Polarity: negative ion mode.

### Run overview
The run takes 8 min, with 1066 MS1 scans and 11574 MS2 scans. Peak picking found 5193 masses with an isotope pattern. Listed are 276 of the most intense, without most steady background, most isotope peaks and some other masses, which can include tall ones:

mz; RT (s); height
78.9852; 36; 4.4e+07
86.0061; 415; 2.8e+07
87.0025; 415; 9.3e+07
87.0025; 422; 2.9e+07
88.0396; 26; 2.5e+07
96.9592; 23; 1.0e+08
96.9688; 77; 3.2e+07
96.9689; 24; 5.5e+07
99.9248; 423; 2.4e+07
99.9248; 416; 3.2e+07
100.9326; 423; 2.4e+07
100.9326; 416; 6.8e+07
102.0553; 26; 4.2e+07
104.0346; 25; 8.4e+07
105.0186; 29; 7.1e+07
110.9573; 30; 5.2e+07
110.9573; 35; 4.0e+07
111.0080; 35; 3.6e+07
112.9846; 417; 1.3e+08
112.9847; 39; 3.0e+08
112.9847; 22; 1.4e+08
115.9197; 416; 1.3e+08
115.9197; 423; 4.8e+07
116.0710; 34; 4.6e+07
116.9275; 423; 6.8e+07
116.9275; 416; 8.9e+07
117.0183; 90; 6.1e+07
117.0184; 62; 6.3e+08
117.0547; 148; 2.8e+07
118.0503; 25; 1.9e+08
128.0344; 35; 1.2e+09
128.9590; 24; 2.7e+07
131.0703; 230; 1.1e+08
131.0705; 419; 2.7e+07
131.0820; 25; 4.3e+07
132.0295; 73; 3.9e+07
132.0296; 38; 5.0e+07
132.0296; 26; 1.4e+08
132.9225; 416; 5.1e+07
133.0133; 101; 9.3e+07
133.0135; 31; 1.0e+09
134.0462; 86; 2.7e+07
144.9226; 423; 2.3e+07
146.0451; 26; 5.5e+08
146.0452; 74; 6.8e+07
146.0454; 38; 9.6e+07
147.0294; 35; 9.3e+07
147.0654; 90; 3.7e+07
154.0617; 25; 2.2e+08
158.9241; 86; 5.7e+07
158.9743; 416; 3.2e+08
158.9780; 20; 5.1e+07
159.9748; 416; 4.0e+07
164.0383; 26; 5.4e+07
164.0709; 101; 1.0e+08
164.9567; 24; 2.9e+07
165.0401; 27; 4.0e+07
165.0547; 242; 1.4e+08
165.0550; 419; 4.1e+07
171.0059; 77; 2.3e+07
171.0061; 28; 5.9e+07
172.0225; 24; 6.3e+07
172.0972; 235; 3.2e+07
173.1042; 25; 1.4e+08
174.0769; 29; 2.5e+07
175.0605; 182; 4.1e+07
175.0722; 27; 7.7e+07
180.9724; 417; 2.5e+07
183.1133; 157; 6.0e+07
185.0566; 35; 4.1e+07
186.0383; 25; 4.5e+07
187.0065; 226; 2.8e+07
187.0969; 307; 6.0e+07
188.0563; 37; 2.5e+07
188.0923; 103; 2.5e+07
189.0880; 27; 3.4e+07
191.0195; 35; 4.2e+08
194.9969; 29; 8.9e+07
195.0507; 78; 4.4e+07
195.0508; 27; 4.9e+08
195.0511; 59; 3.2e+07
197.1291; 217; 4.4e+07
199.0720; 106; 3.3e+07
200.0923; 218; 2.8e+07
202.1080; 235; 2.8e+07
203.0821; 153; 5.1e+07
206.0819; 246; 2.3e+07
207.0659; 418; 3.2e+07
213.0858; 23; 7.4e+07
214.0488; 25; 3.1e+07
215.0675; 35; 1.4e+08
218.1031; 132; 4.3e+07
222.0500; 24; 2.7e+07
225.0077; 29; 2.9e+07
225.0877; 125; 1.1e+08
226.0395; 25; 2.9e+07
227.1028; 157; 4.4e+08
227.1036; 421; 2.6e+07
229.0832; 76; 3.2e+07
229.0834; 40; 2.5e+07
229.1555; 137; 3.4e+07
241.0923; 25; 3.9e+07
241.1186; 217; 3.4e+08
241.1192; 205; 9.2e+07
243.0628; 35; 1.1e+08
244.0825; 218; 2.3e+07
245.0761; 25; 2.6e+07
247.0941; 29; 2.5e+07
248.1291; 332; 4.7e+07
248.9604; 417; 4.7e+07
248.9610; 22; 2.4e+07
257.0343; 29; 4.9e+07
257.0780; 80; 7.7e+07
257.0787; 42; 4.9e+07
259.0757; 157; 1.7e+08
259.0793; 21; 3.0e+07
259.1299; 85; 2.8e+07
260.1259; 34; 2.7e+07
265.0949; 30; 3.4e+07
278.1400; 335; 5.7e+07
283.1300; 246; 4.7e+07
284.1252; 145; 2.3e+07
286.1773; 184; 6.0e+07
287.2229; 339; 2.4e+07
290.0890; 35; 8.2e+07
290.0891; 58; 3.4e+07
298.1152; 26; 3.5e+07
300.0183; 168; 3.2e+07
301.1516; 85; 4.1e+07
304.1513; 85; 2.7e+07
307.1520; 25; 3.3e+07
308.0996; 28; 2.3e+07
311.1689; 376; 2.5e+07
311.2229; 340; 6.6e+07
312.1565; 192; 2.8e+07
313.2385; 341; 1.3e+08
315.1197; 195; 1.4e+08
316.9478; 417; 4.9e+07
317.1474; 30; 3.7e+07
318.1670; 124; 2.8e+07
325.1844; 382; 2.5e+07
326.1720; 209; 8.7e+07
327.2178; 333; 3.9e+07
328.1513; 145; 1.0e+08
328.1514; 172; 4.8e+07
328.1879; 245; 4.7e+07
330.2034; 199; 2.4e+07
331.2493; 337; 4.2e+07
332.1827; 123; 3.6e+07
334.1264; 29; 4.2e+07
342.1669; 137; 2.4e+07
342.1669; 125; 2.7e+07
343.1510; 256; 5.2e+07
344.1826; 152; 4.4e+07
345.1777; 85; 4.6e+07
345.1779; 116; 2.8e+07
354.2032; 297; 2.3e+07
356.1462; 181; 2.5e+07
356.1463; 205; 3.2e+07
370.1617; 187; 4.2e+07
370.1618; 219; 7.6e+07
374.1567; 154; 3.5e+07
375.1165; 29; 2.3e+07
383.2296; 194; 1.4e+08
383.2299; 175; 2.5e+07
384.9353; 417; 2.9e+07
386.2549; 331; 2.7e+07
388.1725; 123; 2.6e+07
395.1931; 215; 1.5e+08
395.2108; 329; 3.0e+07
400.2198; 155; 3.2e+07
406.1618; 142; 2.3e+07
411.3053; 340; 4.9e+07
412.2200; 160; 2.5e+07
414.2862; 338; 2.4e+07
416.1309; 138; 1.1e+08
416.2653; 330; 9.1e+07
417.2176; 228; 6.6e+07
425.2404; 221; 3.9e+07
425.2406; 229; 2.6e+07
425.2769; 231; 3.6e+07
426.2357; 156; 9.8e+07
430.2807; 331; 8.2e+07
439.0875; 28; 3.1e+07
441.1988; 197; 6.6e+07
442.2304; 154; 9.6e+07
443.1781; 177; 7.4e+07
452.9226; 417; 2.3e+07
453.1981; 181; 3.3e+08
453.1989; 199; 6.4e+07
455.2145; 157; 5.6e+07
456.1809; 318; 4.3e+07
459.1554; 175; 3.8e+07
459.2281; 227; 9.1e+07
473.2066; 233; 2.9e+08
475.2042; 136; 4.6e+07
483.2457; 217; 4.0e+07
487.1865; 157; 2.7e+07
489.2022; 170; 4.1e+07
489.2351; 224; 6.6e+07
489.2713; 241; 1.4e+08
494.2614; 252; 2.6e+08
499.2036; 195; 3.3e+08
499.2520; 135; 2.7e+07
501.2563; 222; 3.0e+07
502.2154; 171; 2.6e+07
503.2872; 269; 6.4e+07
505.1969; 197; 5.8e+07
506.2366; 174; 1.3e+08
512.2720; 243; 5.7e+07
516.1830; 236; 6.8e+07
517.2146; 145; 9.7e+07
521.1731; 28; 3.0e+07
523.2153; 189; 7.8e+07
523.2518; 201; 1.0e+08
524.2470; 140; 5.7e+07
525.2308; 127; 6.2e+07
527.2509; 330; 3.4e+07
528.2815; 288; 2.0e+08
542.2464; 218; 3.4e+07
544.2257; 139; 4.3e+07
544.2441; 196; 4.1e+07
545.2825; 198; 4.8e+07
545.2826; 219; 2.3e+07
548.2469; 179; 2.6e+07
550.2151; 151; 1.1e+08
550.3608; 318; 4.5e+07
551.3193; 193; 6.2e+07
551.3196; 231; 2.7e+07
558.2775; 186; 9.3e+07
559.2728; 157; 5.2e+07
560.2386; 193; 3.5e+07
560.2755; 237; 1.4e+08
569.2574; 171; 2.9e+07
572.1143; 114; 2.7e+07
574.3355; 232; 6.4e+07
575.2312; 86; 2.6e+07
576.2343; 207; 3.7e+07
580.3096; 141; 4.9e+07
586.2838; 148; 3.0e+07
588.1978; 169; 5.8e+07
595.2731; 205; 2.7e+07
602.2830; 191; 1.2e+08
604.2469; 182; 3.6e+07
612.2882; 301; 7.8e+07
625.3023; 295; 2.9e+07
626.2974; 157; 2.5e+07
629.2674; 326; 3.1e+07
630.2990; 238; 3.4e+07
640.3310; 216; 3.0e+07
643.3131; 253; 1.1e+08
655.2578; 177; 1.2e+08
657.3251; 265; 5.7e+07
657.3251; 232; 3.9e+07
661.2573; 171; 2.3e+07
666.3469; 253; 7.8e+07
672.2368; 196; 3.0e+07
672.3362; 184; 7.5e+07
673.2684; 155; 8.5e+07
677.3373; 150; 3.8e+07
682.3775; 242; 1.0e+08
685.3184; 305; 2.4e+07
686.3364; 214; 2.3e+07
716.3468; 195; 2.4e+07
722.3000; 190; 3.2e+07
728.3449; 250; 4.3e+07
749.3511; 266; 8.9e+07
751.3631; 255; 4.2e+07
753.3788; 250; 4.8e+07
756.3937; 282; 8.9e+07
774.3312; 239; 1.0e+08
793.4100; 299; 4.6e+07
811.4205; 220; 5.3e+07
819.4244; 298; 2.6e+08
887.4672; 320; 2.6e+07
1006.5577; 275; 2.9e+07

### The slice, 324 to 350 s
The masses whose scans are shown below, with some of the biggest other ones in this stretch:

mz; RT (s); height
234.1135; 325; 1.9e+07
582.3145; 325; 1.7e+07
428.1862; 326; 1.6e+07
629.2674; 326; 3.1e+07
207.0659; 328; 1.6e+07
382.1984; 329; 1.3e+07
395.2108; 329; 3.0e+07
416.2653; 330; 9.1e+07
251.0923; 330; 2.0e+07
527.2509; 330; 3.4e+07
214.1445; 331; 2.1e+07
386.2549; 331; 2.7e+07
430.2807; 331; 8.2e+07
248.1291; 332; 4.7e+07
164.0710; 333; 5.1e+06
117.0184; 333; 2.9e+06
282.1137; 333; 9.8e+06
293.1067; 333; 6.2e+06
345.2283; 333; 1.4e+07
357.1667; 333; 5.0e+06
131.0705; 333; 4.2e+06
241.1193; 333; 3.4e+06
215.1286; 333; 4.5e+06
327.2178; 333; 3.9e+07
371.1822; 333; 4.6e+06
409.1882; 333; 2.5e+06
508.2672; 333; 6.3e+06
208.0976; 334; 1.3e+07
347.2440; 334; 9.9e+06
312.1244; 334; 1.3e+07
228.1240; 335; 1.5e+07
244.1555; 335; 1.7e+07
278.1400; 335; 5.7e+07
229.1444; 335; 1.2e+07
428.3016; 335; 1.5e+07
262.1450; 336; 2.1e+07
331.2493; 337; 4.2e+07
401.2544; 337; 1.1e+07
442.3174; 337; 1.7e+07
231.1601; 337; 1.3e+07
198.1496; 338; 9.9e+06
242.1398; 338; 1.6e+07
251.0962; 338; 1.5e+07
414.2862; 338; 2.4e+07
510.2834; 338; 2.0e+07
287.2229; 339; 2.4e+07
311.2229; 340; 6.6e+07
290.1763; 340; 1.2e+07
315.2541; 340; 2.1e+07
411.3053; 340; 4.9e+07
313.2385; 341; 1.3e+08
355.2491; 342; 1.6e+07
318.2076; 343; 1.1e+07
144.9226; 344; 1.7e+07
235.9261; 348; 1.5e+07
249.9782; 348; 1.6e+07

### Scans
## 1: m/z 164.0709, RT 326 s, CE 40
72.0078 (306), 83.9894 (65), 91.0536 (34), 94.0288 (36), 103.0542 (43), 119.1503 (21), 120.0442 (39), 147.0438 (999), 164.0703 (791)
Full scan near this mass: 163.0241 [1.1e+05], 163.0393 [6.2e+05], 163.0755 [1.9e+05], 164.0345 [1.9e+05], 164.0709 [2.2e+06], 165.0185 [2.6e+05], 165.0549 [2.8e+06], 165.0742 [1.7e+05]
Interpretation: Ion formula C9H10NO2-; adduct and structure open. Estimated probability 1.00.
Annotated peaks: m/z 72.0078 C2H2NO2- (C7H8 lost) | m/z 103.0542 C8H7- (CH3NO2 lost) | m/z 147.0438 C9H7O2- (NH3 lost) | m/z 164.0703 precursor

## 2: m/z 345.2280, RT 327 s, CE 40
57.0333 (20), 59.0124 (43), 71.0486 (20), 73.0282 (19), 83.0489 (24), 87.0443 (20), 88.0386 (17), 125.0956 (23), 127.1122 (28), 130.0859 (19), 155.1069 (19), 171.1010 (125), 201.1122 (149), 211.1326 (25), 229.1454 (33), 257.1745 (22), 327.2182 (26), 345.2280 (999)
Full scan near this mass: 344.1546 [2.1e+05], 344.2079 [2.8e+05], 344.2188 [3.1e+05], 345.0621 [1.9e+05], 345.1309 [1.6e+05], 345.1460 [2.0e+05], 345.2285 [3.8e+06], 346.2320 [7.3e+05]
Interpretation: C18H33O6-; most likely C18H34O6 as [M-H]-. No structure assigned. Estimated probability 0.99. Class: Fatty Acyls.
Annotated peaks: m/z 57.0333 C3H5O- | m/z 59.0124 C2H3O2- | m/z 71.0486 C4H7O- | m/z 73.0282 C3H5O2- | m/z 83.0489 C5H7O- | m/z 87.0443 C4H7O2- | m/z 125.0956 C8H13O- | m/z 127.1122 C8H15O- | m/z 155.1069 C9H15O2- | m/z 171.1010 C9H15O3- | m/z 201.1122 C10H17O4- | m/z 211.1326 C12H19O3- | m/z 257.1745 C14H25O4- (C4H8O2 lost) | m/z 345.2280 precursor

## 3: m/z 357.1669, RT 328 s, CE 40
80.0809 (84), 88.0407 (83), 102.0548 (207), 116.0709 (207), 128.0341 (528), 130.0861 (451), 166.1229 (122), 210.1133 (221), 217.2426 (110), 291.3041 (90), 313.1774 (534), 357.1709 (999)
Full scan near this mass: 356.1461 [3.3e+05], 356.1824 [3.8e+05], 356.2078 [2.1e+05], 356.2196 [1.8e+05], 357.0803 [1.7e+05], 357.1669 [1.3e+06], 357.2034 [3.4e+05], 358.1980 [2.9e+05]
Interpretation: Fragments with one fitting formula: 128.0341 C5H6NO3-, 116.0709 C5H10NO2-, 102.0548 C4H8NO2-, 88.0407 C3H6NO2-.

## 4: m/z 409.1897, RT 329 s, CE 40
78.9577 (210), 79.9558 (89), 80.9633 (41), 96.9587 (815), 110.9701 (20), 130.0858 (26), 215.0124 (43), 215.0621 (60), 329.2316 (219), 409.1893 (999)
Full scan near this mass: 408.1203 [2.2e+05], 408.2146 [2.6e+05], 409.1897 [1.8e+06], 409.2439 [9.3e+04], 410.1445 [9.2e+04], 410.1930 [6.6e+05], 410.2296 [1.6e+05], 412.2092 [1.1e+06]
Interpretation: C18H33O8S-; most likely C18H34O8S as [M-H]-. No structure assigned. Estimated probability 0.97. Class: Fatty Acyls.
Possible structures for C18H34O8S [M-H]- (probability): CCCCCC(O)C(C=CC(O)CCCCCCCC(=O)O)OS(=O)(=O)O (in silico) 0.09 | CCCCCC(OS(=O)(=O)O)C(O)C=CC(O)CCCCCCCC(=O)O (in silico) 0.05 | CCCCCC(O)C=CC(O)C(CCCCCCCC(=O)O)OS(=O)(=O)O (in silico) 0.05 | not listed 0.81
Annotated peaks: m/z 96.9587 HO4S- | m/z 329.2316 C18H33O5- (SO3 lost) | m/z 409.1893 precursor

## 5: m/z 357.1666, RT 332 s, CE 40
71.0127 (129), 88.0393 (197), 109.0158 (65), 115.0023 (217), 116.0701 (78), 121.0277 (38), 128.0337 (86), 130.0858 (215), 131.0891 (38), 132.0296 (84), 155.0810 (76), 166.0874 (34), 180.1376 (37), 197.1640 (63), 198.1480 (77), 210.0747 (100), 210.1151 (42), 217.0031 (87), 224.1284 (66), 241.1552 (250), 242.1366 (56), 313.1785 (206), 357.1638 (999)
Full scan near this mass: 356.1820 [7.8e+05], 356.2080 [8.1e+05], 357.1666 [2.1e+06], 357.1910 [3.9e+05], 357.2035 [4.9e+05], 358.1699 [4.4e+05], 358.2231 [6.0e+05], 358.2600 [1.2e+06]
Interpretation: Tentative formulas, best first: C16H25N2O7- 0.34. Fragments with one fitting formula: 116.0701 C5H10NO2-, 115.0023 C4H3O4-, 88.0393 C3H6NO2-, 71.0127 C3H3O2-.

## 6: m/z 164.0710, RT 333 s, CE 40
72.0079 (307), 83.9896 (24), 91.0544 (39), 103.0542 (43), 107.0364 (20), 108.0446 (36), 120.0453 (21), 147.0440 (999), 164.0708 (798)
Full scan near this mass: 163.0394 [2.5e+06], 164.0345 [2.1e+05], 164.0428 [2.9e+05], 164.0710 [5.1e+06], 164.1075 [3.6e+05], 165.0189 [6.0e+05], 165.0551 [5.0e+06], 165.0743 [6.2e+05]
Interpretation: Ion formula C9H10NO2-; adduct and structure open. Estimated probability 1.00.
Annotated peaks: m/z 72.0079 C2H2NO2- (C7H8 lost) | m/z 103.0542 C8H7- (CH3NO2 lost) | m/z 147.0440 C9H7O2- (NH3 lost) | m/z 164.0708 precursor

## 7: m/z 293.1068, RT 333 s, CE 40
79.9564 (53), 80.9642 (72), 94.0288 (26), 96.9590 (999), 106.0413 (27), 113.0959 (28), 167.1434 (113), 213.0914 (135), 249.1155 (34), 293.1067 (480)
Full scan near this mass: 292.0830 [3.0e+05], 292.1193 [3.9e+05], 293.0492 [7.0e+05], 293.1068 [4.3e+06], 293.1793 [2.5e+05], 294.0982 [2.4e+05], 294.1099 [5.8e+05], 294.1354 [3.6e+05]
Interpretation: Tentative formulas, best first: C12H21O6S- 0.31.

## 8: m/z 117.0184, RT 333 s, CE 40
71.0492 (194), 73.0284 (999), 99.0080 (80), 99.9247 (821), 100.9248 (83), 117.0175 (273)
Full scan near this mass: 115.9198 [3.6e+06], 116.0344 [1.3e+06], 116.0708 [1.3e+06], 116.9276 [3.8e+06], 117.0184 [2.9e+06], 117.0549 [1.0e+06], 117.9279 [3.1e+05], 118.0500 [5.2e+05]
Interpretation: Tentatively Succinic acid, O=C(O)CCC(=O)O (C4H6O4, [M-H]-). The spectrum may be mixed.

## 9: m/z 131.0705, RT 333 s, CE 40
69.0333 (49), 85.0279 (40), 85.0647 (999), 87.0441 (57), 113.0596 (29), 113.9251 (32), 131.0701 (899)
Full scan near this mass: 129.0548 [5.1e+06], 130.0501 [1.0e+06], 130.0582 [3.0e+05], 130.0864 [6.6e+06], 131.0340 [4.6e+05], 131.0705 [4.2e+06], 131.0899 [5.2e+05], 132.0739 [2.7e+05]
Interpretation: Ion formula C6H11O3-; adduct and structure open. Estimated probability 1.00. Class: Fatty Acyls.
Annotated peaks: m/z 69.0333 C4H5O- (C2H6O2 lost) | m/z 85.0647 C5H9O- (CH2O2 lost) | m/z 87.0441 C4H7O2- (C2H4O lost) | m/z 131.0701 precursor

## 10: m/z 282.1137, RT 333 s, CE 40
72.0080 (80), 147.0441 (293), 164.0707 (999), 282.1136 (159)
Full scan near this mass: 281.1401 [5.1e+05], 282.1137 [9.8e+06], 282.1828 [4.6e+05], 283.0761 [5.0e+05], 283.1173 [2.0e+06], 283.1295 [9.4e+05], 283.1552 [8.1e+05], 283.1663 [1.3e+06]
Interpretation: [M-H]- of C17H17NO3: O=C(Cc1ccccc1)NC(Cc1ccccc1)C(=O)O. Estimated probability 0.91. Class: Carboxylic acids and derivatives.
Possible structures for C17H17NO3 [M-H]- (probability): O=C(Cc1ccccc1)NC(Cc1ccccc1)C(=O)O 0.91 | not listed 0.09
Annotated peaks: m/z 72.0080 C2H2NO2- | m/z 147.0441 C9H7O2- from *C(Cc1ccccc1)C(=O)O | m/z 164.0707 C9H10NO2- from *NC(Cc1ccccc1)C(=O)O | m/z 282.1136 precursor

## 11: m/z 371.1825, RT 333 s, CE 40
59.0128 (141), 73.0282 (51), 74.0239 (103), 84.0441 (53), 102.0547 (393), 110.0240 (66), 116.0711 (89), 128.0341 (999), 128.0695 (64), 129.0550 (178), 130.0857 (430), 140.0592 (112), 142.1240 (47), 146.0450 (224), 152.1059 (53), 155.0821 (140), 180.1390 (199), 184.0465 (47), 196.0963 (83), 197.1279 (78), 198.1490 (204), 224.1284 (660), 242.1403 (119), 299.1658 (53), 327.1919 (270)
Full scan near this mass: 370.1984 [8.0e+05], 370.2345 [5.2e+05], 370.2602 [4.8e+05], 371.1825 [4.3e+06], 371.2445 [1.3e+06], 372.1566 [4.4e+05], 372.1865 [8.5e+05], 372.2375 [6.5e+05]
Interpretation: Ion formula C17H27N2O7-; adduct and structure open. Estimated probability 0.99. Class: Carboxylic acids and derivatives. May be an in-source fragment.
Annotated peaks: m/z 59.0128 C2H3O2- | m/z 73.0282 C3H5O2- | m/z 74.0239 C2H4NO2- | m/z 84.0441 C4H6NO- | m/z 102.0547 C4H8NO2- | m/z 110.0240 C5H4NO2- | m/z 116.0711 C5H10NO2- | m/z 128.0341 C5H6NO3- | m/z 128.0695 C6H10NO2- | m/z 129.0550 C6H9O3- | m/z 130.0857 C6H12NO2- | m/z 146.0450 C5H8NO4- | m/z 152.1059 C9H14NO- | m/z 155.0821 C7H11N2O2- | m/z 180.1390 C11H18NO- | m/z 196.0963 C10H14NO3- | m/z 197.1279 C10H17N2O2- | m/z 198.1490 C11H20NO2- | m/z 224.1284 C12H18NO3- | m/z 327.1919 C16H27N2O5- (CO2 lost)

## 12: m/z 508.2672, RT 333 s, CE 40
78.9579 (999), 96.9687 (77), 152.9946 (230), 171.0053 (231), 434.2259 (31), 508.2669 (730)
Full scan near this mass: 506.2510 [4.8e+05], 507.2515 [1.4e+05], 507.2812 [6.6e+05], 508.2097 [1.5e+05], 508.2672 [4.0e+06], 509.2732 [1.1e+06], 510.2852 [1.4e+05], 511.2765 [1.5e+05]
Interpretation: C23H43NO9P-; most likely C23H44NO9P as [M-H]-. No structure assigned. Estimated probability 0.92. Class: Glycerophospholipids.
Annotated peaks: m/z 78.9579 O3P- | m/z 96.9687 H2O4P- | m/z 152.9946 C3H6O5P- | m/z 171.0053 C3H8O6P- | m/z 508.2669 precursor

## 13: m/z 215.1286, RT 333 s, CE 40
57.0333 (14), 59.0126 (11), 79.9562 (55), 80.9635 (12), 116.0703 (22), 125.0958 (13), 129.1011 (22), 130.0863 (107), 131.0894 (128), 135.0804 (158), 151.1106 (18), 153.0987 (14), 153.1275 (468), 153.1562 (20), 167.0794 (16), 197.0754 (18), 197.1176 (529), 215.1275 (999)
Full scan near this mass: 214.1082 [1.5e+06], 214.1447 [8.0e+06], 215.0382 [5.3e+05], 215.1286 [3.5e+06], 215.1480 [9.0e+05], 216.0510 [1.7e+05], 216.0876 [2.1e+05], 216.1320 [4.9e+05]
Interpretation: Tentatively Undecanedioic acid, O=C(O)CCCCCCCCCC(=O)O (C11H20O4, [M-H]-). Estimated probability 0.57. Class: Fatty Acyls.
Possible structures for C11H20O4 [M-H]- (probability): Undecanedioic acid, O=C(O)CCCCCCCCCC(=O)O 0.57 | not listed 0.43
Annotated peaks: m/z 135.0804 C9H11O- | m/z 153.1275 C10H17O- (CH2O3 lost) | m/z 197.1176 C11H17O3- (H2O lost) | m/z 215.1275 precursor

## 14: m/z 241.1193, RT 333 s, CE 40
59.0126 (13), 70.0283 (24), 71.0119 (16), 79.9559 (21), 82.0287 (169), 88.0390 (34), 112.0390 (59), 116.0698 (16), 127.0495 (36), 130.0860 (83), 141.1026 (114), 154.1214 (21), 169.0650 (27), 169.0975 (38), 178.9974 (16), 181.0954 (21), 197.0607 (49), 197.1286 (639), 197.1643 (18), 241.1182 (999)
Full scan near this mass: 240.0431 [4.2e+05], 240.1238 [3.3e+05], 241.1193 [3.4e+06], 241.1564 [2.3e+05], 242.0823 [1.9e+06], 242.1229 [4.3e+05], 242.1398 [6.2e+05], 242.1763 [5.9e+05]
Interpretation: C11H17N2O4-; most likely C11H18N2O4 as [M-H]-. No structure assigned. Estimated probability 0.97. Class: Carboxylic acids and derivatives.
Possible structures for C11H18N2O4 [M-H]- (probability): Pyroglutamylleucine, CC(C)CC(NC(=O)C1CCC(=O)N1)C(=O)O 0.41 | PyroglutamylIsoleucine, CCC(C)C(NC(=O)C1CCC(=O)N1)C(=O)O 0.28 | 2-[(5-oxopyrrolidine-2-carbonyl)amino]hexanoic acid, CCCCC(NC(=O)C1CCC(=O)N1)C(=O)O 0.05 | not listed 0.26
Annotated peaks: m/z 82.0287 C4H4NO- | m/z 88.0390 C3H6NO2- | m/z 112.0390 C5H6NO2- | m/z 127.0495 C5H7N2O2- | m/z 130.0860 C6H12NO2- | m/z 141.1026 C7H13N2O- | m/z 169.0975 C8H13N2O2- (C3H4O2 lost) | m/z 197.1286 C10H17N2O2- (CO2 lost) | m/z 241.1182 precursor

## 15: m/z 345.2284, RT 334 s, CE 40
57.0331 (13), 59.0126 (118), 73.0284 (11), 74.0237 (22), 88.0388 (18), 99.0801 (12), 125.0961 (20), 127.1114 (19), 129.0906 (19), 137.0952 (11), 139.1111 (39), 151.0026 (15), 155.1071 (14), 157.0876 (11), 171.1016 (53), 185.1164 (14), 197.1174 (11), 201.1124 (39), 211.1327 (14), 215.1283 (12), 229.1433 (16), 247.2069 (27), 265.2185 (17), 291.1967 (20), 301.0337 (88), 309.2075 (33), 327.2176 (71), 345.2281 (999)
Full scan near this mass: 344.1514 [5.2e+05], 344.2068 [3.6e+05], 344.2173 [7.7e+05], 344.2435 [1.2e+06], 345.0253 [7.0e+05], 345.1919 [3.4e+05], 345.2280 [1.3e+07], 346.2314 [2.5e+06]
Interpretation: Tentative composition C18H33O6-. Estimated probability 0.65.
Annotated peaks: m/z 57.0331 C3H5O- | m/z 59.0126 C2H3O2- | m/z 73.0284 C3H5O2- | m/z 99.0801 C6H11O- | m/z 125.0961 C8H13O- | m/z 127.1114 C8H15O- | m/z 129.0906 C7H13O2- | m/z 137.0952 C9H13O- | m/z 139.1111 C9H15O- | m/z 155.1071 C9H15O2- | m/z 171.1016 C9H15O3- | m/z 185.1164 C10H17O3- | m/z 197.1174 C11H17O3- | m/z 201.1124 C10H17O4- | m/z 211.1327 C12H19O3- | m/z 215.1283 C11H19O4- | m/z 229.1433 C12H21O4- | m/z 327.2176 C18H31O5- (H2O lost) | m/z 345.2281 precursor

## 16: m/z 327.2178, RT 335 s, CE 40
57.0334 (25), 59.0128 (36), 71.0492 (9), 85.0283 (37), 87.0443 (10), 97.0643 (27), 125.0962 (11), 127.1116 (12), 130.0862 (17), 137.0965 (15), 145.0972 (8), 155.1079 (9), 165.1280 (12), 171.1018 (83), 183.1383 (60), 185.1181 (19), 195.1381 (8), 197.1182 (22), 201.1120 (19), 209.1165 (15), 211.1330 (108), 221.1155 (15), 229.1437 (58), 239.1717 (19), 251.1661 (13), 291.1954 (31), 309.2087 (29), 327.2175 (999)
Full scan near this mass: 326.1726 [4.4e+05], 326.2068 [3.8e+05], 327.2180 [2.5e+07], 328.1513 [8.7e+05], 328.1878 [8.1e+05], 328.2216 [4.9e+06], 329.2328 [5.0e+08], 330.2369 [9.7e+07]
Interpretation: Elutes with scan 2, and the two masses fit one molecule, C18H34O6, as [M-H]- there and [M-H-H2O]- here. From this scan alone: Tentative: FA 18:2;O3 (C18H32O5, [M-H]-). (fatty acid).
Annotated peaks: m/z 57.0334 C3H5O- | m/z 85.0283 C4H5O2- | m/z 97.0643 C6H9O- | m/z 127.1116 C8H15O- | m/z 165.1280 C11H17O- | m/z 171.1018 C9H15O3- | m/z 183.1383 C11H19O2- | m/z 185.1181 C10H17O3- | m/z 197.1182 C11H17O3- | m/z 209.1165 C12H17O3- | m/z 211.1330 C12H19O3- | m/z 229.1437 C12H21O4- (C6H10O lost) | m/z 291.1954 C18H27O3- (2 H2O lost) | m/z 327.2175 precursor

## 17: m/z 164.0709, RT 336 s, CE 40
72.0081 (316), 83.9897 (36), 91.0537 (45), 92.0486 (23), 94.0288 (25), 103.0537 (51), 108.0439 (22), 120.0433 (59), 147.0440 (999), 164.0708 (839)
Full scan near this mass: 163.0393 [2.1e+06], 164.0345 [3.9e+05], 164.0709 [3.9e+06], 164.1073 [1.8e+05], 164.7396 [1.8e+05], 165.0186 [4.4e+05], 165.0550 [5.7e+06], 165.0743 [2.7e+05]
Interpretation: Ion formula C9H10NO2-; adduct and structure open. May be an in-source fragment. Estimated probability 1.00.
Annotated peaks: m/z 72.0081 C2H2NO2- (C7H8 lost) | m/z 91.0537 C7H7- (C2H3NO2 lost) | m/z 103.0537 C8H7- (CH3NO2 lost) | m/z 120.0433 C7H6NO- (C2H4O lost) | m/z 147.0440 C9H7O2- (NH3 lost) | m/z 164.0708 precursor

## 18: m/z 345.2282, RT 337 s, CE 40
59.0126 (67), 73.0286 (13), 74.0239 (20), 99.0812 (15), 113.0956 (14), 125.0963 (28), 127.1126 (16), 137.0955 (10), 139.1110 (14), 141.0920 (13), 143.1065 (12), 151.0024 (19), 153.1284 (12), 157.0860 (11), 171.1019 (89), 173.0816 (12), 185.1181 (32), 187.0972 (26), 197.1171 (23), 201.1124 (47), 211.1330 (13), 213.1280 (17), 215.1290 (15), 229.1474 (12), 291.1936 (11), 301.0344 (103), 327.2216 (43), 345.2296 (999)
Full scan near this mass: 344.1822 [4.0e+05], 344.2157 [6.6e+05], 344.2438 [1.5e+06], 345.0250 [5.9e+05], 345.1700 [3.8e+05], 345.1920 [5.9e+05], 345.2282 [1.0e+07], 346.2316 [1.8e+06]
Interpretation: Mass differences fit 3 H2O to 291.1936. Fragments with one fitting formula: 153.1284 C10H17O-, 141.0920 C8H13O2-, 127.1126 C8H15O-, 74.0239 C2H4NO2-, 73.0286 C3H5O2-, 59.0126 C2H3O2-.

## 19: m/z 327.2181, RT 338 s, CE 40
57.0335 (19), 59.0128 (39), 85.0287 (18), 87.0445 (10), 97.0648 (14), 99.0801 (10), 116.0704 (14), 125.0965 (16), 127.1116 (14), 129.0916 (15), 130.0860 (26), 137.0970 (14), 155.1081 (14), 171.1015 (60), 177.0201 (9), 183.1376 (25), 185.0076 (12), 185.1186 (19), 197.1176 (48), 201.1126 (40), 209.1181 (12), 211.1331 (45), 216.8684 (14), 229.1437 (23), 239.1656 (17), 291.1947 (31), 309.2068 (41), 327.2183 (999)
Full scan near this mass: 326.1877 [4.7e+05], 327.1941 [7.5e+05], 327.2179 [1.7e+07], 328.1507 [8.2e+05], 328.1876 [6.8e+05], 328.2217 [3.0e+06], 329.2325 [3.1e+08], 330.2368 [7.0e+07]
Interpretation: Comes out with scan 2, and the two masses fit one molecule, C18H34O6, as [M-H]- there and [M-H-H2O]- here. Without that clue: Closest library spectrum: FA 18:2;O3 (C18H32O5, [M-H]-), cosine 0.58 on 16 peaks; too weak to name it. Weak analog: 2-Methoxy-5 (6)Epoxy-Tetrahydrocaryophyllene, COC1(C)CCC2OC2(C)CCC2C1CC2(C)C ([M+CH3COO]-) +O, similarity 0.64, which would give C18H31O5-. Tentative formulas, best first: C18H31O5- 0.79. If right, neutral C18H32O5, [M-H]-. Assuming C18H31O5-: assigned product ions: 309.2068 C18H29O4-, 291.1947 C18H27O3-, 229.1437 C12H21O4-, 211.1331 C12H19O3-, 209.1181 C12H17O3-, 201.1126 C10H17O4-, 197.1176 C11H17O3-, 183.1376 C11H19O2-, 171.1015 C9H15O3-, 137.0970 C9H13O-, 129.0916 C7H13O2-, 127.1116 C8H15O-, 125.0965 C8H13O-, 99.0801 C6H11O-, 97.0648 C6H9O-, 87.0445 C4H7O2-, 85.0287 C4H5O2-, 59.0128 C2H3O2-, 57.0335 C3H5O-. Mass differences fit H2O to 309.2068, 2 H2O to 291.1947.

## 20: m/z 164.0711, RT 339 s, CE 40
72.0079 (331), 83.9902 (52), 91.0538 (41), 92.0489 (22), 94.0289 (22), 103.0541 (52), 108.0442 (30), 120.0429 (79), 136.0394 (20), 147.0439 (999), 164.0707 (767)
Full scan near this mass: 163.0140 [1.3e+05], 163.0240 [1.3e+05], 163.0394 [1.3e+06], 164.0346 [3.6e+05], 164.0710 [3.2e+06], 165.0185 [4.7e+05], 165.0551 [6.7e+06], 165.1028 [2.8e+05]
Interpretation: Ion formula C9H10NO2-; adduct and structure open. Estimated probability 1.00.
Annotated peaks: m/z 72.0079 C2H2NO2- (C7H8 lost) | m/z 91.0538 C7H7- (C2H3NO2 lost) | m/z 103.0541 C8H7- (CH3NO2 lost) | m/z 147.0439 C9H7O2- (NH3 lost) | m/z 164.0707 precursor

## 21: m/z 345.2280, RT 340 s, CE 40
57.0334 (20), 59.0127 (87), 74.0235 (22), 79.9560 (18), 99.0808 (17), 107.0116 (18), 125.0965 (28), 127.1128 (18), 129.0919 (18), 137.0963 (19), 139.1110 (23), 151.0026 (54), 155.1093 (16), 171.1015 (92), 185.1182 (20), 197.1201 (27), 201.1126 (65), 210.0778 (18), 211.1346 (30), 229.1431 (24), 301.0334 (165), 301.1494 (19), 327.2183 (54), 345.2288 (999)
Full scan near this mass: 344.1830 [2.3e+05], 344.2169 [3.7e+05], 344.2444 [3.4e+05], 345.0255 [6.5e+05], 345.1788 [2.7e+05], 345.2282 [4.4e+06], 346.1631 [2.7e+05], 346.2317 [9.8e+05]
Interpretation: Fragments with one fitting formula: 129.0919 C7H13O2-, 127.1128 C8H15O-, 74.0235 C2H4NO2-, 59.0127 C2H3O2-, 57.0334 C3H5O-.

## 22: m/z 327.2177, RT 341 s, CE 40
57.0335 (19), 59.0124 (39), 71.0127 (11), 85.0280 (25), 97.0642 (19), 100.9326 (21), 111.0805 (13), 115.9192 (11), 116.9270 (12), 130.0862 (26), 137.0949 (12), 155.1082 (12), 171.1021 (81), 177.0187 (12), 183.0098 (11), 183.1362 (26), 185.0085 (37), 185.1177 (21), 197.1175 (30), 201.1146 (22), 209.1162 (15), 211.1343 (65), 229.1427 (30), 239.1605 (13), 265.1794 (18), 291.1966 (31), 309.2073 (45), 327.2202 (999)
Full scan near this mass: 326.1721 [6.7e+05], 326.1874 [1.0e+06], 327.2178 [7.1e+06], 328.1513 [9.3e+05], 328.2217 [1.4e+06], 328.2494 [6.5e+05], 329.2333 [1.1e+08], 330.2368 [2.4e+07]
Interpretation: This mass peaks at the same time as that of scan 2, and together they fit one molecule, C18H34O6, as [M-H]- there and [M-H-H2O]- here. From this scan alone: Fragments with one fitting formula: 71.0127 C3H3O2-, 59.0124 C2H3O2-, 57.0335 C3H5O-.

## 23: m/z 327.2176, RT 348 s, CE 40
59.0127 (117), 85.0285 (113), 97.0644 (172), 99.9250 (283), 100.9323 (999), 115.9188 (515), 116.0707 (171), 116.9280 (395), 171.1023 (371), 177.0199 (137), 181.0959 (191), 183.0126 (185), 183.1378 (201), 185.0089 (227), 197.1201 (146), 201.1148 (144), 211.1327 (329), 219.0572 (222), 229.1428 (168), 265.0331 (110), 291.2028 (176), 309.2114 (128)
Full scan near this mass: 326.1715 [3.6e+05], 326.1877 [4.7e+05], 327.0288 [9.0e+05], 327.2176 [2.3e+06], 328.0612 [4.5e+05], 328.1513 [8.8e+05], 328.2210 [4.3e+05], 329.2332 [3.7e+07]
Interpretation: This mass peaks at the same time as that of scan 2, and together they fit one molecule, C18H34O6, as [M-H]- there and [M-H-H2O]- here. Without that clue: Fragments with one fitting formula: 116.0707 C5H10NO2-, 85.0285 C4H5O2-, 59.0127 C2H3O2-.

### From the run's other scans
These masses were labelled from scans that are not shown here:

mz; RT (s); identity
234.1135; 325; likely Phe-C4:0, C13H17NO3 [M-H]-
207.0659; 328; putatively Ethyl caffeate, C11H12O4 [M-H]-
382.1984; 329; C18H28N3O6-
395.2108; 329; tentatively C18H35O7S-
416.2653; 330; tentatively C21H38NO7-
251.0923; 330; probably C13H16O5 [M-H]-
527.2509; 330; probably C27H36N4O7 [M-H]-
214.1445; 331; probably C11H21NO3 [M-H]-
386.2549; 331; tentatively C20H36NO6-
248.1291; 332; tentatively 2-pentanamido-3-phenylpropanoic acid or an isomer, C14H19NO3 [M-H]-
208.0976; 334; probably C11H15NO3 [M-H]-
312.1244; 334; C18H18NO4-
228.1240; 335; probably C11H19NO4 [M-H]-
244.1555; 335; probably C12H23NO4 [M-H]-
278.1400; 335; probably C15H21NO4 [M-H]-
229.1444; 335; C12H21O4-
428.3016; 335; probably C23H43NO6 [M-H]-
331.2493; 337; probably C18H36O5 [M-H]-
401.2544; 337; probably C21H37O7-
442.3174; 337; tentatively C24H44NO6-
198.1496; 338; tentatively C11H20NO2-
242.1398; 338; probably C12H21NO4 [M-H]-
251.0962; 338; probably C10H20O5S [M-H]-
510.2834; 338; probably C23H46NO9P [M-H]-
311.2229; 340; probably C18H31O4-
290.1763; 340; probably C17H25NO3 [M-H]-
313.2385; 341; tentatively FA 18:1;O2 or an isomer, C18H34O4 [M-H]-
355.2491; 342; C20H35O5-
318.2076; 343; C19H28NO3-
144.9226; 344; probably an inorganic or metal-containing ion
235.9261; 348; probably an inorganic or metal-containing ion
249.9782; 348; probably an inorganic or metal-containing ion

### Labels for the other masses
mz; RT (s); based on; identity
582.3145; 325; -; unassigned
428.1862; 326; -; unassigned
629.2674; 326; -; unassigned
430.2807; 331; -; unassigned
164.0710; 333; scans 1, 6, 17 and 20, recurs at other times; C9H10NO2- (perhaps background, or a peak's tail)
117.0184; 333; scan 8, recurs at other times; tentatively Succinic acid, C4H6O4 [M-H]- (the spectrum may be mixed) (perhaps background, or a peak's tail)
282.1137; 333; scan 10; O=C(Cc1ccccc1)NC(Cc1ccccc1)C(=O)O, C17H17NO3 [M-H]-
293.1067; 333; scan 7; unassigned
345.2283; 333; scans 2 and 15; probably C18H34O6 [M-H]-
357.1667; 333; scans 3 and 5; unassigned
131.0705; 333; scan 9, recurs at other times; C6H11O3- (perhaps background, or a peak's tail)
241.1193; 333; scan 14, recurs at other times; probably C11H18N2O4 [M-H]- (perhaps background, or a peak's tail)
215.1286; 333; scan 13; tentatively Undecanedioic acid, C11H20O4 [M-H]-
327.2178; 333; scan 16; tentatively FA 18:2;O3 or an isomer, C18H32O5 [M-H]-
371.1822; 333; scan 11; C17H27N2O7-
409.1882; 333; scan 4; probably C18H34O8S [M-H]-
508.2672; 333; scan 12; probably C23H44NO9P [M-H]-
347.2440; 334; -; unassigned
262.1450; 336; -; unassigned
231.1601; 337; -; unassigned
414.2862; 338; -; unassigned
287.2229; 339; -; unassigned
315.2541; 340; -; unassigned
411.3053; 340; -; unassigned